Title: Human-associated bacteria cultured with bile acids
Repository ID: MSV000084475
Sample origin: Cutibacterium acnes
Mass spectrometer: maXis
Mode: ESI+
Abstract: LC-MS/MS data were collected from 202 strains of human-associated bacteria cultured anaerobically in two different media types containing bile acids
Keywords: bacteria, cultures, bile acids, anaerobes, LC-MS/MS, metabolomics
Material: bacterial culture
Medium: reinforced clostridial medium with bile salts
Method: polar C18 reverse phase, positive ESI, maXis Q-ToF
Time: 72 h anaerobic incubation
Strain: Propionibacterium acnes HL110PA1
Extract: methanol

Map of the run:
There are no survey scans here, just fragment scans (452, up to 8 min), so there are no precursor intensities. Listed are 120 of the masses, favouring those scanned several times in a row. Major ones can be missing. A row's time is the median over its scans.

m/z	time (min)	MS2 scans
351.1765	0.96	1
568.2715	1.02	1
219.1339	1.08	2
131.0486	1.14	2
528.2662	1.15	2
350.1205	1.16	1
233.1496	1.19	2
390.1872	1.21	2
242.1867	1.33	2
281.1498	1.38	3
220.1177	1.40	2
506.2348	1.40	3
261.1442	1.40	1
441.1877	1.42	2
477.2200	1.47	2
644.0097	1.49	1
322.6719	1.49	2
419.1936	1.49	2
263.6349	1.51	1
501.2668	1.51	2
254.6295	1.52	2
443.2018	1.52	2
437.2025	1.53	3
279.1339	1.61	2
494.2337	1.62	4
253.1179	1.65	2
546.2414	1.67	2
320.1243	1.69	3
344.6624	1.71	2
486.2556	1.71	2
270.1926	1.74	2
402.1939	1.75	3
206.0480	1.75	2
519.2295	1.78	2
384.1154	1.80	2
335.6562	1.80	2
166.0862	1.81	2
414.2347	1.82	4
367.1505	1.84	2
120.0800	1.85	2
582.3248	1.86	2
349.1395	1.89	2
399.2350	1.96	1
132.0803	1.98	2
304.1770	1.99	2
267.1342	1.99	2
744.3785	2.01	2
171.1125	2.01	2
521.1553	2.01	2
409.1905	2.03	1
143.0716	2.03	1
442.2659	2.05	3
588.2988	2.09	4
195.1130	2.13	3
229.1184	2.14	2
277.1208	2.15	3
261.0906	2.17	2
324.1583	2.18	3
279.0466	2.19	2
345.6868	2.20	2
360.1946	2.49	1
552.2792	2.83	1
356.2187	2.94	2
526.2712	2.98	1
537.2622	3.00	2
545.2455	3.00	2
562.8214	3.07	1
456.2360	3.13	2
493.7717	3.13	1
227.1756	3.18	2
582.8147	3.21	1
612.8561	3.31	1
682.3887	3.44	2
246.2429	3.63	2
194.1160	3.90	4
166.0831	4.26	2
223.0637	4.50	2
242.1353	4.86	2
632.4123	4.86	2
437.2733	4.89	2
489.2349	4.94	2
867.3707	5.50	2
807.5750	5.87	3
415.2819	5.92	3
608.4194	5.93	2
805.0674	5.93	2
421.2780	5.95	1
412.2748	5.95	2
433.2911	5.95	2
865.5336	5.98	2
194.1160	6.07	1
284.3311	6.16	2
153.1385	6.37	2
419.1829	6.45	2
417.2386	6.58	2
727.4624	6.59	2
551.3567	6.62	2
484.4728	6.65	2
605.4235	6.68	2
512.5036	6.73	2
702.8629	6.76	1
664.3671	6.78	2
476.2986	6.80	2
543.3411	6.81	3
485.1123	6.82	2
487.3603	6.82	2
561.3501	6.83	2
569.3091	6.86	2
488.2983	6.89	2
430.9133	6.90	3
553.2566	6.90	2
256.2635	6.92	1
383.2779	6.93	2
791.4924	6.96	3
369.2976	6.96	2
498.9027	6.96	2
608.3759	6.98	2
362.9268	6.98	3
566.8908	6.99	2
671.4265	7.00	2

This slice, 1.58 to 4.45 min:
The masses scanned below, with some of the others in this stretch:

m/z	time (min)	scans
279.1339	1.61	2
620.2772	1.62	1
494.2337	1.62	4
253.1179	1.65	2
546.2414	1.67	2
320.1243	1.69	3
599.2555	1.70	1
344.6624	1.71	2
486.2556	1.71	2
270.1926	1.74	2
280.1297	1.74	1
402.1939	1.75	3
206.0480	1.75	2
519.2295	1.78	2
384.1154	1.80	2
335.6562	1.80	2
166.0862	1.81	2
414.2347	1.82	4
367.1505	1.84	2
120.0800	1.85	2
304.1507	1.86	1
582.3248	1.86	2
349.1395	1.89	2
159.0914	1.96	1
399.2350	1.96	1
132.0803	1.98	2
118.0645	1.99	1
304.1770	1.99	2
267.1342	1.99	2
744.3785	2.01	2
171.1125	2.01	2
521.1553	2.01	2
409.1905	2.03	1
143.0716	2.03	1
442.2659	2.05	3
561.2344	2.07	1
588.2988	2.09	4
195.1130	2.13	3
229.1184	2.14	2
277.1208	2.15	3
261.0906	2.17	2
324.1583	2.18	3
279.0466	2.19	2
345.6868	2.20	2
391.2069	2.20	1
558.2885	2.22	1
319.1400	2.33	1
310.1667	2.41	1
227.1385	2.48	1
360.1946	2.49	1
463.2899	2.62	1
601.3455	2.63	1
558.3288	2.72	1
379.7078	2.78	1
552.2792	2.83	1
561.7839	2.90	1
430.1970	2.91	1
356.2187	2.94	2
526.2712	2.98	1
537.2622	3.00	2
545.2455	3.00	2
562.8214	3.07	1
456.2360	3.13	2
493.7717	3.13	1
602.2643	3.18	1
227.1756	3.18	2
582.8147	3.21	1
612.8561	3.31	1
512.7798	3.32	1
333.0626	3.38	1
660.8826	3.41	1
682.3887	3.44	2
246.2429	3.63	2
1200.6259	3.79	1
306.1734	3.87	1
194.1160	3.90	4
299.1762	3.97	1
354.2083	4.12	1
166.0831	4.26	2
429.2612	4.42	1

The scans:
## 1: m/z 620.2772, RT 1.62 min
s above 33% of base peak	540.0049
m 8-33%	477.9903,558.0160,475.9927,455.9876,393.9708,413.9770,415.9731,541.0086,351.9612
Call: Composition C25H42N5O13+; not identified further. This scan alone may not settle the call. Much of the strong signal is not assigned to this ion.

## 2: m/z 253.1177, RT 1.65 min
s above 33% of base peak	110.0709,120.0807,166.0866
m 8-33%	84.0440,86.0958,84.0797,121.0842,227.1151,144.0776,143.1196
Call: Tentative composition C12H17N2O4+.
Fragment ions: 84.0440 C4H6NO+; 86.0958 C5H12N+; 120.0807 C8H10N+; 166.0866 C9H12NO2+ (loss of C3H5NO2); 227.1151 C11H17NO4+•

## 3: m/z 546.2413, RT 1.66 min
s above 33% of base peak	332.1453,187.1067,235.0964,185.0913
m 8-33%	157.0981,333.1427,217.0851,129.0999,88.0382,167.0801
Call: Tentative composition C22H36N5O11+.
Fragment ions: 157.0981 C7H13N2O2+; 167.0801 C6H9N5O+•; 185.0913 C8H13N2O3+; 217.0851 C13H13O3+; 332.1453 C13H22N3O7+

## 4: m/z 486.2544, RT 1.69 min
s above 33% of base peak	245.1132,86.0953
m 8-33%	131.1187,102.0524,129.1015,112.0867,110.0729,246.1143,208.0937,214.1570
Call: Tentative composition C21H36N5O8+. This scan alone may not settle the call.
Fragment ions: 112.0867 C5H10N3+; 129.1015 C6H13N2O+; 131.1187 C6H15N2O+; 208.0937 C6H14N3O5+; 245.1132 C10H17N2O5+

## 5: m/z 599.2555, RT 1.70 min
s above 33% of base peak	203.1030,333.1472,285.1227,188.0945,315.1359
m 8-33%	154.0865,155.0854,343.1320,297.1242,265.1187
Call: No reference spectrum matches. No formula scored well. Small ions: 155.0854 C12H11+, 154.0865 C8H12NO2+.

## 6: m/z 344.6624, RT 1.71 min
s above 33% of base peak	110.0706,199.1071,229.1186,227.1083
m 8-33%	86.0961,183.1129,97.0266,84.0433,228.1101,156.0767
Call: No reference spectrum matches. No formula scored well. Small ions: 110.0706 C5H8N3+, 86.0961 C5H12N+. Commonly read as 110.0706 (histidine immonium), 86.0961 (leucine or isoleucine immonium), though other structures fit.

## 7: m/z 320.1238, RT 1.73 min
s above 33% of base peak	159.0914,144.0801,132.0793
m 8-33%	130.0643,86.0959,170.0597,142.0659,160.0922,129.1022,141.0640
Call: [M+H]+ of C15H17N3O5; probably Tryptophyl-Aspartate, NC(Cc1c[nH]c2ccccc12)C(=O)NC(CC(=O)O)C(=O)O or a near isomer. Likely class: Carboxylic acids and derivatives.
Fragment ions: 86.0959 C5H12N+; 129.1022 C6H13N2O+; 130.0643 C9H8N+; 142.0659 C10H8N+; 144.0801 C10H10N+; 159.0914 C10H11N2+; 170.0597 C11H8NO+

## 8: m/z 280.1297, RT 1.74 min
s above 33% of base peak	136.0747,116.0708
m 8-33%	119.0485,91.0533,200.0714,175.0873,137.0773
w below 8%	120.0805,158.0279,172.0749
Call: Tentative composition C13H18N3O4+. Likely class: Carboxylic acids and derivatives.
Fragment ions: 91.0533 C7H7+; 116.0708 C5H10NO2+; 119.0485 C8H7O+; 120.0805 C8H10N+; 172.0749 C11H10NO+; 175.0873 C10H11N2O+; 200.0714 C12H10NO2+

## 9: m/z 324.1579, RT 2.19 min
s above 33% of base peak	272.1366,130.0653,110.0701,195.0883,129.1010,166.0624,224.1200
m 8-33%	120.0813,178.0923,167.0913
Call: Tentative composition C20H22NO3+. This scan alone may not settle the call. Much of the strong signal is not assigned to this ion.

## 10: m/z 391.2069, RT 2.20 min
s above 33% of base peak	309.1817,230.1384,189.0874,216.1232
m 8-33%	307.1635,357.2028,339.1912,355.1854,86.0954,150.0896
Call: Likely formula C17H30N2O8 ([M+H]+, ion C17H31N2O8+). This scan alone may not settle the call.
Fragment ions: 189.0874 C7H13N2O4+; 216.1232 C10H18NO4+; 230.1384 C11H20NO4+; 307.1635 C16H23N2O4+; 309.1817 C16H25N2O4+; 355.1854 C17H27N2O6+ (loss of 2 H2O)
Possible structures for C17H30N2O8 [M+H]+ (probability): CC(C)CC(NCC(=O)C(O)C(O)C(O)CO)C(=O)N1CCCC1C(=O)O (in silico): 0.14; something else: 0.86

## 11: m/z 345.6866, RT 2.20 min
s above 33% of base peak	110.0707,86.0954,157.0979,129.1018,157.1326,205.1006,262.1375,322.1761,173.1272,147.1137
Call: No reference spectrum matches. No formula scored well. Small ions: 110.0707 C5H8N3+. Commonly read as 110.0707 (histidine immonium), though other structures fit.

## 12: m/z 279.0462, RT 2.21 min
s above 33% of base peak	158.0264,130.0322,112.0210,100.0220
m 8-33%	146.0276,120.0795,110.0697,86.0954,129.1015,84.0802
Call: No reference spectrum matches. Tentative formulas, best first: C9H15N2O4S2+ 0.12.

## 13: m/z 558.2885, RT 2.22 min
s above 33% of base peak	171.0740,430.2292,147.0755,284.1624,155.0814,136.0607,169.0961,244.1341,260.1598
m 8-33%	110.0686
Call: Likely formula C23H39N7O9 ([M+H]+, ion C23H40N7O9+). This scan alone may not settle the call.
Fragment ions: 136.0607 C4H10NO4+; 147.0755 C5H11N2O3+; 155.0814 C7H11N2O2+; 169.0961 C6H11N5O+•; 244.1341 C15H18NO2+; 260.1598 C11H22N3O4+; 284.1624 C14H18N7+; 430.2292 C18H32N5O7+

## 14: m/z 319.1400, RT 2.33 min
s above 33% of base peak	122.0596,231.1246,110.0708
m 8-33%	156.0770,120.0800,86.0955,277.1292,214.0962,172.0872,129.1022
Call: Likely formula C15H18N4O4 ([M+H]+, ion C15H19N4O4+).
Fragment ions: 86.0955 C5H12N+; 110.0708 C5H8N3+; 120.0800 C8H10N+; 122.0596 C7H8NO+; 129.1022 C6H13N2O+; 156.0770 C6H10N3O2+; 172.0872 C10H10N3+; 214.0962 C12H12N3O+; 231.1246 C12H15N4O+ (loss of C3H4O3); 277.1292 C13H17N4O3+ (loss of C2H2O)

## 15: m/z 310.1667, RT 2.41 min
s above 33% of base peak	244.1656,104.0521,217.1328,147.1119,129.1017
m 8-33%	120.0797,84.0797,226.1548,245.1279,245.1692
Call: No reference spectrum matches. No formula scored well.

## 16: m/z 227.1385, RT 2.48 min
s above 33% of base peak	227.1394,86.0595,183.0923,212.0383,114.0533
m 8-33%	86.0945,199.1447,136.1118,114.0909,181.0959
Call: Composition C11H19N2O3+; not identified further. This scan alone may not settle the call.

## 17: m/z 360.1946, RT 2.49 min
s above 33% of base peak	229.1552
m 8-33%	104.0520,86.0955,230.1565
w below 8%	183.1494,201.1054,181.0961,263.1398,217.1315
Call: Likely formula C16H29N3O4S ([M+H]+, ion C16H30N3O4S+).
Fragment ions: 86.0955 C5H12N+; 104.0520 C4H10NS+; 181.0961 C9H13N2O2+; 183.1494 C10H19N2O+; 201.1054 C9H17N2OS+; 229.1552 C11H21N2O3+
Possible structures for C16H29N3O4S [M+H]+ (probability): Met-Pro-Ile, CCC(C)C(NC(=O)C1CCCN1C(=O)C(N)CCSC)C(=O)O: 0.26; Met-Pro-Leu, CSCCC(N)C(=O)N1CCCC1C(=O)NC(CC(C)C)C(=O)O: 0.21; something else: 0.53

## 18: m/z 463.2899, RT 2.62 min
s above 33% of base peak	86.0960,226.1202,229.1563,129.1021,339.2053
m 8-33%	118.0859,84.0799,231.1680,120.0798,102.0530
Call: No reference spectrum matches. No formula scored well. Small ions: 120.0798 C8H10N+, 118.0859 C5H12NO2+, 86.0960 C5H12N+, 84.0799 C5H10N+. Commonly read as 120.0798 (phenylalanine immonium), 86.0960 (leucine or isoleucine immonium), 84.0799 (lysine or pipecolate immonium), though other structures fit.

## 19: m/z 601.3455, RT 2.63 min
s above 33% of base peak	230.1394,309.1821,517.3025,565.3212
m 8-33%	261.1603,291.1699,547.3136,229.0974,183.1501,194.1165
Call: Likely formula C28H48N4O10 ([M+H]+, ion C28H49N4O10+).
Fragment ions: 183.1501 C10H19N2O+; 229.0974 C13H13N2O2+; 230.1394 C11H20NO4+; 261.1603 C15H21N2O2+; 291.1699 C16H23N2O3+; 309.1821 C16H25N2O4+; 547.3136 C28H43N4O7+ (loss of 3 H2O); 565.3212 C28H45N4O8+ (loss of 2 H2O)

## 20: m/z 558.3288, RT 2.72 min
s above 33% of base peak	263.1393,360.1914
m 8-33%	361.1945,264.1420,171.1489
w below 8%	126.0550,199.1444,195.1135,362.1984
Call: [M+H]+ of C29H43N5O6; probably CC(C)C(N)C(=O)NC(C(=O)N1CCCC1C(=O)N1CCCC1C(=O)NC(Cc1ccccc1)C(=O)O)C(C)C or a near isomer.
Fragment ions: 126.0550 C6H8NO2+; 171.1489 C9H19N2O+; 195.1135 C10H15N2O2+; 199.1444 C10H19N2O2+; 263.1393 C14H19N2O3+; 360.1914 C19H26N3O4+

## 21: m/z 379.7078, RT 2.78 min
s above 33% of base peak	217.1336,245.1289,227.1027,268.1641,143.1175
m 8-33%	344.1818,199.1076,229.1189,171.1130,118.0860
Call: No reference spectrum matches. No formula scored well. Small ions: 118.0860 C5H12NO2+.

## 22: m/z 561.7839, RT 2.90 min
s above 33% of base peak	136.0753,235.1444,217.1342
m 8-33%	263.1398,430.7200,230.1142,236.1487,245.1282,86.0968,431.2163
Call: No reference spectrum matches. No formula scored well. Small ions: 86.0968 C5H12N+.

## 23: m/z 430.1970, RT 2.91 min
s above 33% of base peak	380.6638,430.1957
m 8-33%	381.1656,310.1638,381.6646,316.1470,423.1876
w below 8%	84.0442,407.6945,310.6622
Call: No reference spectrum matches. No formula scored well. Small ions: 84.0442 C4H6NO+.

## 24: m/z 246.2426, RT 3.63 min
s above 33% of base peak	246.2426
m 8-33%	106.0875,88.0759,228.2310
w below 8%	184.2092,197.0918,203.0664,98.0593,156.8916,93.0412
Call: Tentative composition C14H32NO2+.

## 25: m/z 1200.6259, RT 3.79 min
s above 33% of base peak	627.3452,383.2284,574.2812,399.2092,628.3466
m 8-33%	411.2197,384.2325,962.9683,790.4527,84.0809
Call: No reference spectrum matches. No formula scored well. Small ions: 84.0809 C5H10N+. Commonly read as 84.0809 (lysine or pipecolate immonium), though other structures fit.

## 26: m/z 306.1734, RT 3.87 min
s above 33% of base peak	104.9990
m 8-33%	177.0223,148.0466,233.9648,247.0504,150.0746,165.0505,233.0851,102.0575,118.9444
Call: Tentative composition C14H28NO4S+. This scan alone may not settle the call.

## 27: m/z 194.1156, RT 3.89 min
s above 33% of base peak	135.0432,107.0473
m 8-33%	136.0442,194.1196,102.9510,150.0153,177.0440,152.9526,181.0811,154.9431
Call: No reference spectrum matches. No formula scored well. Losses from the precursor: C3H9N to 135.0432.

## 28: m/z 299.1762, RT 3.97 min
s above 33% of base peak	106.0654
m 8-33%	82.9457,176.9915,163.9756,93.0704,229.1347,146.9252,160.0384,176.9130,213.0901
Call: Tentative composition C18H23N2O2+. This scan alone may not settle the call.
Fragment ions: 93.0704 C7H9+; 106.0654 C7H8N+; 160.0384 C9H6NO2+; 213.0901 C14H13O2+ (loss of C4H10N2); 229.1347 C14H17N2O+ (loss of C4H6O)

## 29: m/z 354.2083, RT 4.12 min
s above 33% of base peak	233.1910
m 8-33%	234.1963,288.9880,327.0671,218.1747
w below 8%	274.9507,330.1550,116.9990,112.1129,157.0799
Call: Tentative composition C22H28NO3+. This scan alone may not settle the call.
Fragment ions: 112.1129 C7H14N+; 233.1910 C16H25O+

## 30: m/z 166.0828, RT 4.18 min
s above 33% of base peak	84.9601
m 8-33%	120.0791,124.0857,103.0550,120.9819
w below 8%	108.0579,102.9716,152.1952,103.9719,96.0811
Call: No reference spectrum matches. No formula scored well. Small ions: 96.0811 C6H10N+.

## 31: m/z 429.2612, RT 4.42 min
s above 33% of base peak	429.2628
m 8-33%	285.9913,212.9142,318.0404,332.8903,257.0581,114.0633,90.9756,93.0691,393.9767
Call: Composition C24H38NaO5+; not identified further. This scan alone may not settle the call. Much of the strong signal is not assigned to this ion.

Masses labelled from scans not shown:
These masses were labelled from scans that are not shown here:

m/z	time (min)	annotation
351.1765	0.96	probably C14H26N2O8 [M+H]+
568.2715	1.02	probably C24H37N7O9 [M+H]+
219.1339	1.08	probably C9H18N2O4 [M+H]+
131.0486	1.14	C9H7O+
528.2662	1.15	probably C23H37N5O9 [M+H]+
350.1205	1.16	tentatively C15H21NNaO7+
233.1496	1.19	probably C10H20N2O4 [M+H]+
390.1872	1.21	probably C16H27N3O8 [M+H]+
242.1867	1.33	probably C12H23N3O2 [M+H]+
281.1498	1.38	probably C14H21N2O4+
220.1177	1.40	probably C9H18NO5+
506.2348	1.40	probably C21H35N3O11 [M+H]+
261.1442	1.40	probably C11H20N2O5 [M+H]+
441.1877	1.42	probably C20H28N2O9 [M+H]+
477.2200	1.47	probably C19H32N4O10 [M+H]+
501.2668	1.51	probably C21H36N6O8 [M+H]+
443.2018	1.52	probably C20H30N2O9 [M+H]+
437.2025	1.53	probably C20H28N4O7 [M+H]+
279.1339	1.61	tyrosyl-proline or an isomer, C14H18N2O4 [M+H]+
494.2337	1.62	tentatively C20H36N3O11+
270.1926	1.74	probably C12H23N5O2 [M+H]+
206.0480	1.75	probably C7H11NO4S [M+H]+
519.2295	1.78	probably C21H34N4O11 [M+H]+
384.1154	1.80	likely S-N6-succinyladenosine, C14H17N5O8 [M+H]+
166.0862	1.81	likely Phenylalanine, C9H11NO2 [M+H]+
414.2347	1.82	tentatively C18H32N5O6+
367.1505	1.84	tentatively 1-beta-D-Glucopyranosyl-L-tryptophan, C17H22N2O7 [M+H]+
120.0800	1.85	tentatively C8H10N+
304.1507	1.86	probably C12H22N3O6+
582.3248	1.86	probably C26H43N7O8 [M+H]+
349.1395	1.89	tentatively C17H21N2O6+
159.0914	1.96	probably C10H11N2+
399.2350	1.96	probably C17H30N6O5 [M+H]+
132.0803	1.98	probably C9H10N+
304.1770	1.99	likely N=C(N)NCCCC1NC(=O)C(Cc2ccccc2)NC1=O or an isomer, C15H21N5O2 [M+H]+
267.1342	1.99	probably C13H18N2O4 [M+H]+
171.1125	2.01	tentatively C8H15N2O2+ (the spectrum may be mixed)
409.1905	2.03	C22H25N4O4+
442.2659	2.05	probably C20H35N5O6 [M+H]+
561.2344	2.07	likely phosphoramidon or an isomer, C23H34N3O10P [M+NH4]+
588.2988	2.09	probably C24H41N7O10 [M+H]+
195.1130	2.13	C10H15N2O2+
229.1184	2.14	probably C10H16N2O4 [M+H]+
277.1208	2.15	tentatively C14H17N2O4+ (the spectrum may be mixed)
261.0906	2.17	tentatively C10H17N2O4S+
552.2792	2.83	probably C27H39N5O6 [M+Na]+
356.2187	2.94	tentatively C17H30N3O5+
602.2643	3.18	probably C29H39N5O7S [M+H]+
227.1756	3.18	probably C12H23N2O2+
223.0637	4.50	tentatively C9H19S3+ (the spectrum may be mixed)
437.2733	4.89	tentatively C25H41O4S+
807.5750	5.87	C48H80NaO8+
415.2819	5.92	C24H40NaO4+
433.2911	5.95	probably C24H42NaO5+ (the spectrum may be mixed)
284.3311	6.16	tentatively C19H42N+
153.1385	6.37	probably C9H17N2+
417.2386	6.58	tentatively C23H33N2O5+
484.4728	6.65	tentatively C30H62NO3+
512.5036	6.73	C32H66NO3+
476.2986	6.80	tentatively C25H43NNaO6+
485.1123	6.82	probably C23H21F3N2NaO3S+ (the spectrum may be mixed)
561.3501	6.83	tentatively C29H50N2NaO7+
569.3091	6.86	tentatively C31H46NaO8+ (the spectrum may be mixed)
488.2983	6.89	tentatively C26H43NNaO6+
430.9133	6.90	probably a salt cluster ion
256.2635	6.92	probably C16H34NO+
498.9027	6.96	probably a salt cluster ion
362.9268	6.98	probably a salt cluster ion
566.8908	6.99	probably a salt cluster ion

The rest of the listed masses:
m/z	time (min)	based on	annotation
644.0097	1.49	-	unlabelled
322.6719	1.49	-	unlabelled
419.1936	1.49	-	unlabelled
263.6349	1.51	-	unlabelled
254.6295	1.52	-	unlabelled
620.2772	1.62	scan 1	probably C25H42N5O13+ (the spectrum may be mixed)
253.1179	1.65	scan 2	tentatively C12H17N2O4+
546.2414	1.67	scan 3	tentatively C22H36N5O11+
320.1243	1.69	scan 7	likely Tryptophyl-Aspartate or an isomer, C15H17N3O5 [M+H]+
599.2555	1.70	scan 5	unlabelled
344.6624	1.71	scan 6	unlabelled
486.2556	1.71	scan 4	tentatively C21H36N5O8+
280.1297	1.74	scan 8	tentatively C13H18N3O4+
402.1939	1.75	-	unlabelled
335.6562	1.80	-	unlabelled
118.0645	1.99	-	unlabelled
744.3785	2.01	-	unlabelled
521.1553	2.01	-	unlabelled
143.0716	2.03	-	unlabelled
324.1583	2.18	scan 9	tentatively C20H22NO3+ (the spectrum may be mixed)
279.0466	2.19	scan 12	unlabelled
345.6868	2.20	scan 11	unlabelled
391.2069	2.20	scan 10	probably C17H30N2O8 [M+H]+
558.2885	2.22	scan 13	probably C23H39N7O9 [M+H]+
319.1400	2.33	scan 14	probably C15H18N4O4 [M+H]+
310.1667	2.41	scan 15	unlabelled
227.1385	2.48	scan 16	probably C11H19N2O3+
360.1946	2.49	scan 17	probably C16H29N3O4S [M+H]+
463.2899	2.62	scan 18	unlabelled
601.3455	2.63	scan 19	probably C28H48N4O10 [M+H]+
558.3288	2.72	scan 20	likely CC(C)C(N)C(=O)NC(C(=O)N1CCCC1C(=O)N1CCCC1C(=O)NC(Cc1ccccc1)C(=O)O)C(C)C or an isomer, C29H43N5O6 [M+H]+
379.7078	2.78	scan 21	unlabelled
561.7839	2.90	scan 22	unlabelled
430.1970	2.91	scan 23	unlabelled
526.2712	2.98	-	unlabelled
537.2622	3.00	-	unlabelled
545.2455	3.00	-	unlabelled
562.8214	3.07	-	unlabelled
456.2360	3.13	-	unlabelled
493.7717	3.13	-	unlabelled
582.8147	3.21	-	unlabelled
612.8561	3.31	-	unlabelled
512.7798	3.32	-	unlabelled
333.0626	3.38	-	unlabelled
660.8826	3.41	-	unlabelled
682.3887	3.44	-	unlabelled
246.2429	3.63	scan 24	tentatively C14H32NO2+
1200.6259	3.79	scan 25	unlabelled
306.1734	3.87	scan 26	tentatively C14H28NO4S+
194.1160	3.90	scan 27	unlabelled
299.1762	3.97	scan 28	tentatively C18H23N2O2+
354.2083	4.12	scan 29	tentatively C22H28NO3+
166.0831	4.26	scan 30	unlabelled
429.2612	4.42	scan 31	probably C24H38NaO5+ (the spectrum may be mixed)
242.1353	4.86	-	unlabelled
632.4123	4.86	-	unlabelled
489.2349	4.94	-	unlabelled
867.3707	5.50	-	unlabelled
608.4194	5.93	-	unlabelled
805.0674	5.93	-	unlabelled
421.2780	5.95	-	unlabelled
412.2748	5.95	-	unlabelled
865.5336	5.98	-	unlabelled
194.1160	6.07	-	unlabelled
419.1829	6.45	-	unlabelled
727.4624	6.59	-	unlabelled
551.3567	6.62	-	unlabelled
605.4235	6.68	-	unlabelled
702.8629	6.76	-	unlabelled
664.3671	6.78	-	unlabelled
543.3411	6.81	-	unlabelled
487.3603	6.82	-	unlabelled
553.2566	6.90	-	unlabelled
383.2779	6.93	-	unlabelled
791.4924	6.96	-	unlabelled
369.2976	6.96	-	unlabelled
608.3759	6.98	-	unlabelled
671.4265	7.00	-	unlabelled